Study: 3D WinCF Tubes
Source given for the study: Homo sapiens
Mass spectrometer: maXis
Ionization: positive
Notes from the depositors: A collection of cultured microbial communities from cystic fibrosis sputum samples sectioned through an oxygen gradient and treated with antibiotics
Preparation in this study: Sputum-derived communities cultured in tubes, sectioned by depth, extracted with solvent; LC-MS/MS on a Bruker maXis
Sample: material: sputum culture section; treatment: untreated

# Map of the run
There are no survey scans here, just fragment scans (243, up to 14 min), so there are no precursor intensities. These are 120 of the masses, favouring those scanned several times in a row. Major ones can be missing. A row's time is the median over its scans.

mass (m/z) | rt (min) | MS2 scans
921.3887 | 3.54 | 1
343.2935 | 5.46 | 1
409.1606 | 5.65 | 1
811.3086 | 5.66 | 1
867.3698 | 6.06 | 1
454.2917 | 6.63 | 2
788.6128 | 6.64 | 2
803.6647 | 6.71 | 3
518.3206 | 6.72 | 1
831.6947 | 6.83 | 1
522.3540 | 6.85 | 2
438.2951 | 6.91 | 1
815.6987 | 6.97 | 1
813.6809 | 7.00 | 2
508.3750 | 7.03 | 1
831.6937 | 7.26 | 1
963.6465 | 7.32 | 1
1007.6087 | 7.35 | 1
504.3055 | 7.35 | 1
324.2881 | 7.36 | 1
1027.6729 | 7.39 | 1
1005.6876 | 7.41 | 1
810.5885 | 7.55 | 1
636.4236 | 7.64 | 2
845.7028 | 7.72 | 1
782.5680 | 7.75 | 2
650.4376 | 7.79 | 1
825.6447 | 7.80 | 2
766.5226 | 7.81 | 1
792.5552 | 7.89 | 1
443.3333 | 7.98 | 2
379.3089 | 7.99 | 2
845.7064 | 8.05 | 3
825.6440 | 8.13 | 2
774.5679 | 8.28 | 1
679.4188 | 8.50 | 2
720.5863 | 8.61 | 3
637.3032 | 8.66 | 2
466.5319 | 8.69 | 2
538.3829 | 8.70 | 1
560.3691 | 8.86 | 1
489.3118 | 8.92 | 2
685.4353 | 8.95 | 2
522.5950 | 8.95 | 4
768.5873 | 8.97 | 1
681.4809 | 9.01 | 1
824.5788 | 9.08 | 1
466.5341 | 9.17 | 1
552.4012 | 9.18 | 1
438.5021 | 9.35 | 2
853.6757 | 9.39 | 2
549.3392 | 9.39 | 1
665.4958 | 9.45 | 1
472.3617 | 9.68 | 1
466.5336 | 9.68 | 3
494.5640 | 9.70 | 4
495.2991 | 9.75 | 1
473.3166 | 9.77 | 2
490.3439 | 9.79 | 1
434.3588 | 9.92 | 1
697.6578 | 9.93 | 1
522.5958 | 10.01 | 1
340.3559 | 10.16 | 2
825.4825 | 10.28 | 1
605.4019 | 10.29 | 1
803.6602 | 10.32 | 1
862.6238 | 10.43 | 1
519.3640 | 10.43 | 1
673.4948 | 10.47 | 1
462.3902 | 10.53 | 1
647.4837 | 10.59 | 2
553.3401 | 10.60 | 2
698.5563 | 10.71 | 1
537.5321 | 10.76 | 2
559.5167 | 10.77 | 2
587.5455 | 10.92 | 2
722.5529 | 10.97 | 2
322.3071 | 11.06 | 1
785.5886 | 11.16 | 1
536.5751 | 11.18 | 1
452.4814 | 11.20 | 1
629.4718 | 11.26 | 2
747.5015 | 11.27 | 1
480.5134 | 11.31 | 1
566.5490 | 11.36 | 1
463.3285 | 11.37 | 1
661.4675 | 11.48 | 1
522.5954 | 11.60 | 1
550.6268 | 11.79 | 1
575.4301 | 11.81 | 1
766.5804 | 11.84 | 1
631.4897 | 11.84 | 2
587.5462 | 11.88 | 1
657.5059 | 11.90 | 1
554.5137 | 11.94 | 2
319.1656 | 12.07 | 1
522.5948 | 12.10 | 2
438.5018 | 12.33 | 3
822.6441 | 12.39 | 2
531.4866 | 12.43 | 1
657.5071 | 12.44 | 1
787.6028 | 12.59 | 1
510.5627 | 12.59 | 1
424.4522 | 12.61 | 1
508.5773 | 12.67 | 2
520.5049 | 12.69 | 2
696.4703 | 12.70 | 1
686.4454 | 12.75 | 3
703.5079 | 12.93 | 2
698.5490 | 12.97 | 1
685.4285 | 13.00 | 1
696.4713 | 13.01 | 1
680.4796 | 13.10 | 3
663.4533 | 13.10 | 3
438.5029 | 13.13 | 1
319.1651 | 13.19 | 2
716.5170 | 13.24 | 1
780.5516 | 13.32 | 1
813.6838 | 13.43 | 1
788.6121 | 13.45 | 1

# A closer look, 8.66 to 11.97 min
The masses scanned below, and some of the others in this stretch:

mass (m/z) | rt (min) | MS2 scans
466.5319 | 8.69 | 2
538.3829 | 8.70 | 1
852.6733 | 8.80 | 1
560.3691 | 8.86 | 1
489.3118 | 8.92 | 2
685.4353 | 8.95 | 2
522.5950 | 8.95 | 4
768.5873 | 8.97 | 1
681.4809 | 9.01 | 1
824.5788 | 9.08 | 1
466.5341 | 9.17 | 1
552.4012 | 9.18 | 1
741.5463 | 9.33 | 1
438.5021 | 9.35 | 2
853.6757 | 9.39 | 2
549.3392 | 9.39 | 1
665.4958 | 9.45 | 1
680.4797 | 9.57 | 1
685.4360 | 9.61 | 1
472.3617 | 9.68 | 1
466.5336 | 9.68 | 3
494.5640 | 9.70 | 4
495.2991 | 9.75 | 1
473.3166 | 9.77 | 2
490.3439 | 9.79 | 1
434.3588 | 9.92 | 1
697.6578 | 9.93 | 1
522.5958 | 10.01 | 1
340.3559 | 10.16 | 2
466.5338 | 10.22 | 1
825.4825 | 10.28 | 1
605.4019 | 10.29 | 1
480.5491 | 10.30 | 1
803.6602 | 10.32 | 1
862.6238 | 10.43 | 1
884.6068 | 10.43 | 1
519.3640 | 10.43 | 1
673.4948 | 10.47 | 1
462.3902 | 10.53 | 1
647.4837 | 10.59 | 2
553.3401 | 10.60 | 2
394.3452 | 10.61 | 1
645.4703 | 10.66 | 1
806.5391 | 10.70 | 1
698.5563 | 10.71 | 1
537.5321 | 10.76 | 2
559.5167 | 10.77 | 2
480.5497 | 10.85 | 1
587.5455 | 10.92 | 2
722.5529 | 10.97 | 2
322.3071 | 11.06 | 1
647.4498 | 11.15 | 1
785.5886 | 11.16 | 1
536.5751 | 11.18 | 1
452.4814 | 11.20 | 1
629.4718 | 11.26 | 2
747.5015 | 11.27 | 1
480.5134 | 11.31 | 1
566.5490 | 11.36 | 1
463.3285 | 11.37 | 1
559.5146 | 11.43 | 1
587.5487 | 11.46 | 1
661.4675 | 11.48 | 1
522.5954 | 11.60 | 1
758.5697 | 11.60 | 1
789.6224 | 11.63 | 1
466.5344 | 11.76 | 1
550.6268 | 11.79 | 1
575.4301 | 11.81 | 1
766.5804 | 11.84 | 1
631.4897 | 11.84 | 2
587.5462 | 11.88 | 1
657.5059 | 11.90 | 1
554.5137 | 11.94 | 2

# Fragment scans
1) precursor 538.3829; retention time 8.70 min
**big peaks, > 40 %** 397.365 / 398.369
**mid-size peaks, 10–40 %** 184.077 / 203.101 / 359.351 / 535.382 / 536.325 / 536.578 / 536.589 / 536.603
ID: Tentative composition C27H57NO7P+. This scan alone may not settle the call. Some main peaks are unassigned, so the spectrum may be mixed.

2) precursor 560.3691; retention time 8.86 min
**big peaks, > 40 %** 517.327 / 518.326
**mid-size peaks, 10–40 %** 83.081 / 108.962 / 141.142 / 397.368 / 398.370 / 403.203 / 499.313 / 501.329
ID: A weak lead: LPE 22:0, C27H56NO7P, [M+Na]+. (p = 0.60).
Peak formulas, by exact mass:
  517.327 C25H51NaO7P+ loss of C2H5N
  499.313 C25H49NaO6P+ loss of C2H7NO
  397.368 C25H49O3+ loss of C2H7NNaO4P

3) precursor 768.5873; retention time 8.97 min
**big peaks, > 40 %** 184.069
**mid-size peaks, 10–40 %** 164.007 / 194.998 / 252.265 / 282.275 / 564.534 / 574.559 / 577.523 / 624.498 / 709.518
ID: No confident formula. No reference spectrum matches.

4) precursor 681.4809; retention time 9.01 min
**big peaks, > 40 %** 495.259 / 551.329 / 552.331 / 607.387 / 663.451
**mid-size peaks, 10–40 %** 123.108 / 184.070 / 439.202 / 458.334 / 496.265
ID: Tentative composition C42H67NO4P+. What was isolated is the M+1 isotope of that ion.

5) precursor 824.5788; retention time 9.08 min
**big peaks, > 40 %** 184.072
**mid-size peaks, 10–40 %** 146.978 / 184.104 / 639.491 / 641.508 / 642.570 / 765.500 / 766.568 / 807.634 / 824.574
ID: Tentative composition C46H83NO9P+. (p = 0.75). Likely class: Glycerophospholipids.
Peak formulas, by exact mass:
  824.574 C46H83NO9P+ (precursor)
  766.568 C44H81NO7P+ loss of C2H2O2
  765.500 C43H74O9P+ loss of C3H9N

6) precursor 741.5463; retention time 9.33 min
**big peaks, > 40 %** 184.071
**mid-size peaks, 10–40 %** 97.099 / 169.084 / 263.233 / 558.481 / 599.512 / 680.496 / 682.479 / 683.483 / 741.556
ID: Tentative composition C41H78N2O7P+.
Peak formulas, by exact mass:
  741.556 C41H78N2O7P+ (precursor)
  682.479 C38H69NO7P+ loss of C3H9N
  680.496 C39H71NO6P+ loss of C2H7NO
  263.233 C13H31N2O3+
  169.084 C9H13O3+
  97.099 C7H13+

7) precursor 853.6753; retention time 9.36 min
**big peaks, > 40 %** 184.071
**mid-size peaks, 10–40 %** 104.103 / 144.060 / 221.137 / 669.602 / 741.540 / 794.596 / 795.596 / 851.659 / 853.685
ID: Tentative composition C49H94N2O7P+.

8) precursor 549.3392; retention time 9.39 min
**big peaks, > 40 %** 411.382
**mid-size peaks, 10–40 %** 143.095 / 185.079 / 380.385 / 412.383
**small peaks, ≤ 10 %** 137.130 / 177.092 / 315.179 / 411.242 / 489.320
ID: Tentative composition C29H50NaO8+. Another ion of the same compound would help confirm this. Some main peaks are unassigned, so the spectrum may be mixed.

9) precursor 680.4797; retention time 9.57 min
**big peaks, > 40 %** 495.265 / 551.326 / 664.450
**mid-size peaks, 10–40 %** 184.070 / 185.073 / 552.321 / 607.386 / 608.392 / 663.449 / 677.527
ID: Tentative composition C42H67NO4P+. (p = 0.58).
Peak formulas, by exact mass:
  664.450 C41H63NO4P+ loss of CH4
  663.449 C42H64O4P+ loss of NH3
  607.386 C38H56O4P+ loss of C4H11N
  552.321 C33H47NO4P+ loss of C9H20
  551.326 C34H48O4P+ loss of C8H19N
  495.265 C30H40O4P+ loss of C12H27N

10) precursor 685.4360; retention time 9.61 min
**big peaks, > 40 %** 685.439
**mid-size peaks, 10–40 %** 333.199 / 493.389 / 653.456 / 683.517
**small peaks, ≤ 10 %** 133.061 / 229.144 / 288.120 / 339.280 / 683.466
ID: Tentative composition C42H63NaO4P+. Another ion of the same compound would help confirm this.

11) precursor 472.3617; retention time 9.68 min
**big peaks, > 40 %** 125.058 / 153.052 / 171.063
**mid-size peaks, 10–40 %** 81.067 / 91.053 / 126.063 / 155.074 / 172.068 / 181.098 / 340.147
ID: Tentative composition C26H50NO6+. Some main peaks are unassigned, so the spectrum may be mixed.

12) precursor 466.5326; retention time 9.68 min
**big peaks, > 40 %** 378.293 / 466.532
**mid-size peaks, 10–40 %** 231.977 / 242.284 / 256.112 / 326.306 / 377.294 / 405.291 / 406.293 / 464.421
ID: Tentative composition C32H68N+. This scan alone may not settle the call. Some main peaks are unassigned, so the spectrum may be mixed.

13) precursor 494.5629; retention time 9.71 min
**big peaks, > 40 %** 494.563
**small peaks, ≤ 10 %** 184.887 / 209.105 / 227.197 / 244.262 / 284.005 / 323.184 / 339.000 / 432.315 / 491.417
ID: Tentative composition C34H72N+. This scan alone may not settle the call.

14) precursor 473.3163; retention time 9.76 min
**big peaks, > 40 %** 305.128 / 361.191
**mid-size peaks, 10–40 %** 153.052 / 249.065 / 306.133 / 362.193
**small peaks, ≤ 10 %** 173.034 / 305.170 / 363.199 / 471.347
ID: C29H46O3P+; most likely C29H45O3P as [M+H]+. No structure assigned. (p = 0.89). Likely class: Benzene and substituted derivatives.
Possible structures for C29H45O3P [M+H]+ (probability):
  CC(C)(C)c1ccc(OP(C)(=O)Oc2ccc(C(C)(C)C)cc2C(C)(C)C)c(C(C)(C)C)c1 (0.25)
  bis(2,4-ditert-butylphenyl) methyl phosphite, COP(Oc1ccc(C(C)(C)C)cc1C(C)(C)C)Oc1ccc(C(C)(C)C)cc1C(C)(C)C (0.14)
  Cc1cc(C(C)(C)C)c(OP(O)Oc2ccc(C(C)(C)C)cc2C(C)(C)C)c(C(C)(C)C)c1 (0.11)
  something else (0.50)
Peak formulas, by exact mass:
  361.191 C21H30O3P+ loss of C8H16
  305.128 C17H22O3P+ loss of C12H24
  249.065 C13H14O3P+
  173.034 C7H10O3P+

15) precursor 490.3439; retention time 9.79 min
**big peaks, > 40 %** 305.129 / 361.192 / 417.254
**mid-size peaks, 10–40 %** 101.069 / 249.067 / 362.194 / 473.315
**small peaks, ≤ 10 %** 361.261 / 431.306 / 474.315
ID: Appears at about the same time as scan 14, and the two masses fit one molecule, C29H45O3P, as [M+H]+ there and [M+NH4]+ here. From this scan alone: Tentative composition C31H44N3O2+. This scan alone may not settle the call. (p = 0.87).
Peak formulas, by exact mass:
  473.315 C31H41N2O2+ loss of NH3
  431.306 C29H39N2O+ loss of C2H5NO
  417.254 C27H33N2O2+ loss of C4H11N
  361.261 C25H33N2+ loss of C6H11NO2
  361.192 C23H25N2O2+ loss of C8H19N
  305.129 C19H17N2O2+ loss of C12H27N

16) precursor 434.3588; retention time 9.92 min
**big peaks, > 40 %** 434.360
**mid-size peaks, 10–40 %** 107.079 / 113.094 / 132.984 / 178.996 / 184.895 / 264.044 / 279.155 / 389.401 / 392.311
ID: Tentative composition C27H48NO3+. This scan alone may not settle the call.

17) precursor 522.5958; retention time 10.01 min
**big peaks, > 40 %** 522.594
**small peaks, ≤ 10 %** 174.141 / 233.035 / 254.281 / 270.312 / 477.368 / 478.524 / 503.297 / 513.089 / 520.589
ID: Tentative composition C36H76N+.

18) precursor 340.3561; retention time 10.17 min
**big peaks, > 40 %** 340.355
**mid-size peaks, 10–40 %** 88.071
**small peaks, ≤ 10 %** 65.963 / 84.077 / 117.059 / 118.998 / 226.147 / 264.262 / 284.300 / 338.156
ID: Tentative composition C22H46NO+. The call may need more than this one scan.

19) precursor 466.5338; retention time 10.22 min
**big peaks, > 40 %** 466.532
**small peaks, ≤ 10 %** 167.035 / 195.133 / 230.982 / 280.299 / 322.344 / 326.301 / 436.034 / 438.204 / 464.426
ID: Tentative composition C32H68N+.

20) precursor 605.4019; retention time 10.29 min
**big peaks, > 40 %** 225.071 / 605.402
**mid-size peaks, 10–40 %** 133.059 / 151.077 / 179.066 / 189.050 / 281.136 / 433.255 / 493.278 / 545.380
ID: Tentative composition C33H58NaO8+. This scan alone may not settle the call.

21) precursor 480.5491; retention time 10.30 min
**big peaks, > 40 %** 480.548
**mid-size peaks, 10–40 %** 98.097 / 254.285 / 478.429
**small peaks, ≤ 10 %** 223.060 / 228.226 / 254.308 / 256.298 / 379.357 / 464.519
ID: Tentative composition C33H70N+.

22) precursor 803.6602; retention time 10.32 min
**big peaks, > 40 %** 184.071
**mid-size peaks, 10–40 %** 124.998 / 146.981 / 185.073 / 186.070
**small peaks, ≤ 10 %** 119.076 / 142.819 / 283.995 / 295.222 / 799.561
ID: Tentative composition C45H92N2O7P+.

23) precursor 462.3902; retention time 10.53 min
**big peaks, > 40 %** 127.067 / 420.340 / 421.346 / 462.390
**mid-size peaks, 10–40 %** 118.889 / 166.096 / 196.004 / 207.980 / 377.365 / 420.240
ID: The ion is C27H53NNaO3+. Another ion of the same compound would help confirm this. Some main peaks are unassigned, so the spectrum may be mixed.

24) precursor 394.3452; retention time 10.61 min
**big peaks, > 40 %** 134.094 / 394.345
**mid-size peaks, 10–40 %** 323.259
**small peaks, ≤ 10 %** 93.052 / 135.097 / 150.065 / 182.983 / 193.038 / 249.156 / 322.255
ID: The ion is C28H44N+. This scan alone may not settle the call.

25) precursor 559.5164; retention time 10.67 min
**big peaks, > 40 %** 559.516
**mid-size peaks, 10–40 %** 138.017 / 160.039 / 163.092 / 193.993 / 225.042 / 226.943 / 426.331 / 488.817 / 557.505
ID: Tentative composition C34H68N2NaO2+. Another ion of the same compound would help confirm this. Some main peaks are unassigned, so the spectrum may be mixed.

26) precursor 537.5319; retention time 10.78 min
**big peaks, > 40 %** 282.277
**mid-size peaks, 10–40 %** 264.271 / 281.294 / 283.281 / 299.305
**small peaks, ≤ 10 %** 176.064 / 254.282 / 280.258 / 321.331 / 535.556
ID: Tentative composition C34H69N2O2+. This scan alone may not settle the call. (p = 0.77).
Possible structures for C34H68N2O2 [M+H]+ (probability):
  N-[2-(hexadecanoylamino)ethyl]hexadecanamide, CCCCCCCCCCCCCCCC(=O)NCCNC(=O)CCCCCCCCCCCCCCC (0.16)
  2-hexyl-N-[2-(2-hexyldecanoylamino)ethyl]decanamide, CCCCCCCCC(CCCCCC)C(=O)NCCNC(=O)C(CCCCCC)CCCCCCCC (0.03)
  something else (0.81)
Peak formulas, by exact mass:
  299.305 C18H39N2O+
  282.277 C18H36NO+
  281.294 C18H37N2+
  254.282 C17H36N+

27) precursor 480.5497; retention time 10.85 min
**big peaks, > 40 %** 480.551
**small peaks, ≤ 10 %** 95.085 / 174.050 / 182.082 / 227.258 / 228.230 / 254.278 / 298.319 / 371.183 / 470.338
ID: Tentative composition C33H70N+.

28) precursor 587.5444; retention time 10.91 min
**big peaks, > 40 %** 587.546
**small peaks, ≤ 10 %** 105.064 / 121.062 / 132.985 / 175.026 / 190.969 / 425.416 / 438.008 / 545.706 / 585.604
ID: Tentative composition C36H72N2NaO2+. Another ion of the same compound would help confirm this.

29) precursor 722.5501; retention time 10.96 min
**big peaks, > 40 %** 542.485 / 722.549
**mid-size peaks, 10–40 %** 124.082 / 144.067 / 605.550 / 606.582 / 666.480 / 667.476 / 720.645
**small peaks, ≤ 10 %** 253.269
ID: Tentative composition C40H77NNaO8+. Another ion of the same compound would help confirm this.

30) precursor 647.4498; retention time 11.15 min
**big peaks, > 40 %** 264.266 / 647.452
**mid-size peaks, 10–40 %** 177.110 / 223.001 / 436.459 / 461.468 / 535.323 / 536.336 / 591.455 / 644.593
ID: Tentative composition C36H64NaO8+. Another ion of the same compound would help confirm this.

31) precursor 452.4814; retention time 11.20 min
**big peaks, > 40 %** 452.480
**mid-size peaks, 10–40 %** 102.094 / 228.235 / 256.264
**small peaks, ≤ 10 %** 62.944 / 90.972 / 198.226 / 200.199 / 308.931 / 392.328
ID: Tentative composition C30H62NO+.

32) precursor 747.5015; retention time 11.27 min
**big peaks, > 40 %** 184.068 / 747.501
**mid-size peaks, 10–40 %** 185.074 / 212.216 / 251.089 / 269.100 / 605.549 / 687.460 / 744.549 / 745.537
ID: No confident formula. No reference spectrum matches.

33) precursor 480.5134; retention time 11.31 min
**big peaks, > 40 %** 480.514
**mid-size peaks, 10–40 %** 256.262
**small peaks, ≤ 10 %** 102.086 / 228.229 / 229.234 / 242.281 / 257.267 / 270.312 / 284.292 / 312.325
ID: C32H66NO+; most likely C32H65NO as [M+H]+. No structure assigned. (p = 0.84).
Peak formulas, by exact mass:
  480.514 C32H66NO+ (precursor)
  312.325 C20H42NO+ loss of C12H24
  284.292 C18H38NO+ loss of C14H28
  270.312 C18H40N+
  256.262 C16H34NO+
  242.281 C16H36N+

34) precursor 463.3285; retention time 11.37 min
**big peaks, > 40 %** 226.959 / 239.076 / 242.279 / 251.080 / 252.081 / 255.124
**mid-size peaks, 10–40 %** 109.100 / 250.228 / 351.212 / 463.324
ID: Tentative composition C30H43N2O2+. This scan alone may not settle the call.

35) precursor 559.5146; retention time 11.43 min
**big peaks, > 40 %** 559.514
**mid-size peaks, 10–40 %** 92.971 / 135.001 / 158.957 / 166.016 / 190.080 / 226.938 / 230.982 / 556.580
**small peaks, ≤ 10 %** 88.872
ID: Tentative composition C34H68N2NaO2+. Another ion of the same compound would help confirm this.

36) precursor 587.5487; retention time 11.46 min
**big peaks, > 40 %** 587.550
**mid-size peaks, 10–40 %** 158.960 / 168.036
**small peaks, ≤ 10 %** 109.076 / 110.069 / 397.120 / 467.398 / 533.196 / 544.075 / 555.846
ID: The ion is C36H72N2NaO2+. Another ion of the same compound would help confirm this.

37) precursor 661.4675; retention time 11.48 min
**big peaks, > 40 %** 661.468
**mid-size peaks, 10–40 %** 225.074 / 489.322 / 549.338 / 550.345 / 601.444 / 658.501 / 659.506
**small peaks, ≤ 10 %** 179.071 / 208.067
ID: Losses from the precursor: C2H4O2 to 601.444. No confident formula. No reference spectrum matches.

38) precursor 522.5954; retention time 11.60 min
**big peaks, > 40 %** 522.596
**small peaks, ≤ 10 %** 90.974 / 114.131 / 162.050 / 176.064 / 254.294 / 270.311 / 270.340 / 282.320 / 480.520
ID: Tentative composition C36H76N+. This scan alone may not settle the call.

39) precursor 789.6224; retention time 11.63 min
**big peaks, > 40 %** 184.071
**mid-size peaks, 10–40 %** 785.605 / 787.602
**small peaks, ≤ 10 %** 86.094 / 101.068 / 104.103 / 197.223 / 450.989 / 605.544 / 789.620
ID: Tentative composition C44H87NO8P+. What was isolated is the M+1 isotope of that ion.

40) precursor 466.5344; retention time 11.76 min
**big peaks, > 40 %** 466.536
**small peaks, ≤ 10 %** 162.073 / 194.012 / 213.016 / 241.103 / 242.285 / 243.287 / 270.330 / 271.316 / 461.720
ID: Tentative composition C32H68N+.

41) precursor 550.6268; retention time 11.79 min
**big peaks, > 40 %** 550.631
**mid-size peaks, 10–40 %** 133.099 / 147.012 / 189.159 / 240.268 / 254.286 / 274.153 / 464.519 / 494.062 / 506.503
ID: Tentative composition C38H80N+. This scan alone may not settle the call. Some main peaks are unassigned, so the spectrum may be mixed.

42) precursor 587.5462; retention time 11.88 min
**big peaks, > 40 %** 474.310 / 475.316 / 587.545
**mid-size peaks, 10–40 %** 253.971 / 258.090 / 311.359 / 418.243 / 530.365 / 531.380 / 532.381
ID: Tentative composition C36H72N2NaO2+. Another ion of the same compound would help confirm this. Some main peaks are unassigned, so the spectrum may be mixed.

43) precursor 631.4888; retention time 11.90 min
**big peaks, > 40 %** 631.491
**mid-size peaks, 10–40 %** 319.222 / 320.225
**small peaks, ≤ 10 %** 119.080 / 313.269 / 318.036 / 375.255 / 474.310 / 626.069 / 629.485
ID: Tentative composition C37H68NaO6+. Another ion of the same compound would help confirm this.

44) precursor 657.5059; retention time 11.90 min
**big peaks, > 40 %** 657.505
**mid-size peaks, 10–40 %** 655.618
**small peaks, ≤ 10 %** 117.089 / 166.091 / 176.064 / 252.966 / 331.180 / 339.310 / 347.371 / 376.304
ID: Tentative composition C39H70NaO6+. Another ion of the same compound would help confirm this.

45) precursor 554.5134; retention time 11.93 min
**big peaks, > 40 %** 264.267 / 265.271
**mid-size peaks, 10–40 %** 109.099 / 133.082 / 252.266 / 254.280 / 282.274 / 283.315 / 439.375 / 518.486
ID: C34H68NO4+; most likely C34H67NO4 as [M+H]+. No structure assigned. (p = 0.81). Likely class: Sphingolipids.
Peak formulas, by exact mass:
  439.375 C27H51O4+ loss of C7H17N
  264.267 C18H34N+
  252.266 C17H34N+

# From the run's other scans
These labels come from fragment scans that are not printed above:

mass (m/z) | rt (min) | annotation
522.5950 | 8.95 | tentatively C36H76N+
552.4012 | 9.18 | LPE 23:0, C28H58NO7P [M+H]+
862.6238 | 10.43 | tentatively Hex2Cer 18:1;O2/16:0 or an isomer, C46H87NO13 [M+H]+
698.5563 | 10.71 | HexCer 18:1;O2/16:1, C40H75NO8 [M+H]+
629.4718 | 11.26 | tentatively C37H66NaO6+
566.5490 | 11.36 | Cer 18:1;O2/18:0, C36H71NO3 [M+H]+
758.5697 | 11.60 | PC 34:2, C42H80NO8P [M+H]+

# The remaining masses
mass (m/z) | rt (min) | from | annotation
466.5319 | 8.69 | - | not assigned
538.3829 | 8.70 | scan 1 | tentatively C27H57NO7P+ (the spectrum may be mixed)
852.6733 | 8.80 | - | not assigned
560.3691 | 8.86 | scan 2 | tentatively LPE 22:0, C27H56NO7P [M+Na]+
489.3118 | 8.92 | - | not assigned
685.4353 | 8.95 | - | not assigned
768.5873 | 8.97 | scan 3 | not assigned
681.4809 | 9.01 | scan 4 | perhaps an isotope peak of C42H67NO4P+
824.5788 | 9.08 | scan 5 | tentatively C46H83NO9P+
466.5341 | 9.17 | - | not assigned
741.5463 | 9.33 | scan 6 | tentatively C41H78N2O7P+
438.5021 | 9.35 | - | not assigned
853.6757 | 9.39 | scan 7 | tentatively C49H94N2O7P+
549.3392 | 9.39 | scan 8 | tentatively C29H50NaO8+ (the spectrum may be mixed)
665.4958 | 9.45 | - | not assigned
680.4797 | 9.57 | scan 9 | tentatively C42H67NO4P+
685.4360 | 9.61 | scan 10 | tentatively C42H63NaO4P+
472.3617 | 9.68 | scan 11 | tentatively C26H50NO6+ (the spectrum may be mixed)
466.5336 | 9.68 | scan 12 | tentatively C32H68N+ (the spectrum may be mixed)
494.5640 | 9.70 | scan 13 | tentatively C34H72N+
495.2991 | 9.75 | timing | probably [M+Na]+ of the molecule that gives 473.3166 (C29H45O3P)
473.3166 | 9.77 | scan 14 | probably C29H45O3P [M+H]+
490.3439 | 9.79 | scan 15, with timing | tentatively C31H44N3O2+, though it may just be [M+NH4]+ of the molecule that gives 473.3166 (C29H45O3P)
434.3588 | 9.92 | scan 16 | tentatively C27H48NO3+
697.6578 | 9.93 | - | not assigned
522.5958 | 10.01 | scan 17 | tentatively C36H76N+
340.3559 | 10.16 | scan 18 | tentatively C22H46NO+
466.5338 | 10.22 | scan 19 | tentatively C32H68N+
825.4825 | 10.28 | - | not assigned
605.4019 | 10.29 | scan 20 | tentatively C33H58NaO8+
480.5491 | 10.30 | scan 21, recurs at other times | tentatively C33H70N+ (perhaps background, or a peak's tail)
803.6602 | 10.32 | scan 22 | tentatively C45H92N2O7P+
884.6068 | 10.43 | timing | probably [M+Na]+ of the molecule that gives 862.6238 (tentatively Hex2Cer 18:1;O2/16:0 or an isomer)
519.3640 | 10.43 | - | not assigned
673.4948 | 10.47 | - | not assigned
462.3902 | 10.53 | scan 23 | probably C27H53NNaO3+ (the spectrum may be mixed)
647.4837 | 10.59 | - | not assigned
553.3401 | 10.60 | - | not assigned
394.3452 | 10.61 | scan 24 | probably C28H44N+
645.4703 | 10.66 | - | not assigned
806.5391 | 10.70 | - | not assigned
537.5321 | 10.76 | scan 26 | tentatively C34H69N2O2+
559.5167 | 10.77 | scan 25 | tentatively C34H68N2NaO2+ (the spectrum may be mixed)
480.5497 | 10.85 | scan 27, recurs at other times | tentatively C33H70N+ (perhaps background, or a peak's tail)
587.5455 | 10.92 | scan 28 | tentatively C36H72N2NaO2+
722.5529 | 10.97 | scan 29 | tentatively C40H77NNaO8+
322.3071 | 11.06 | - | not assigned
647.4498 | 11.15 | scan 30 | tentatively C36H64NaO8+
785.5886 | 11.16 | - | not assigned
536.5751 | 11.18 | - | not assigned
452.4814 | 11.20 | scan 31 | tentatively C30H62NO+
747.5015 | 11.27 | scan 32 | not assigned
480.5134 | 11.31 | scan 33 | probably C32H65NO [M+H]+
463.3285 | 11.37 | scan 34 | tentatively C30H43N2O2+
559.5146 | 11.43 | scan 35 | tentatively C34H68N2NaO2+
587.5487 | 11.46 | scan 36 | probably C36H72N2NaO2+
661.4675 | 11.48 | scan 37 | not assigned
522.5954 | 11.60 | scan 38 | tentatively C36H76N+
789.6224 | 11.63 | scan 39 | perhaps an isotope peak of C44H87NO8P+
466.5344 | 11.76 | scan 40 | tentatively C32H68N+
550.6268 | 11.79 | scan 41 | tentatively C38H80N+ (the spectrum may be mixed)
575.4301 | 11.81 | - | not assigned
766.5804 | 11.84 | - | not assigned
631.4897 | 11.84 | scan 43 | tentatively C37H68NaO6+
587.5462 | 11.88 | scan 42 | tentatively C36H72N2NaO2+ (the spectrum may be mixed)
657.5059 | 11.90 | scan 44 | tentatively C39H70NaO6+
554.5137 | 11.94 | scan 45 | probably C34H67NO4 [M+H]+

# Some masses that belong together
- At 9.77 min, 2 masses probably come from one molecule, C29H45O3P: 473.3166 [M+H]+ and 495.2991 [M+Na]+.
- At 10.43 min, 2 masses probably come from one molecule, tentatively Hex2Cer 18:1;O2/16:0 or an isomer (C46H87NO13): 862.6238 [M+H]+ and 884.6068 [M+Na]+.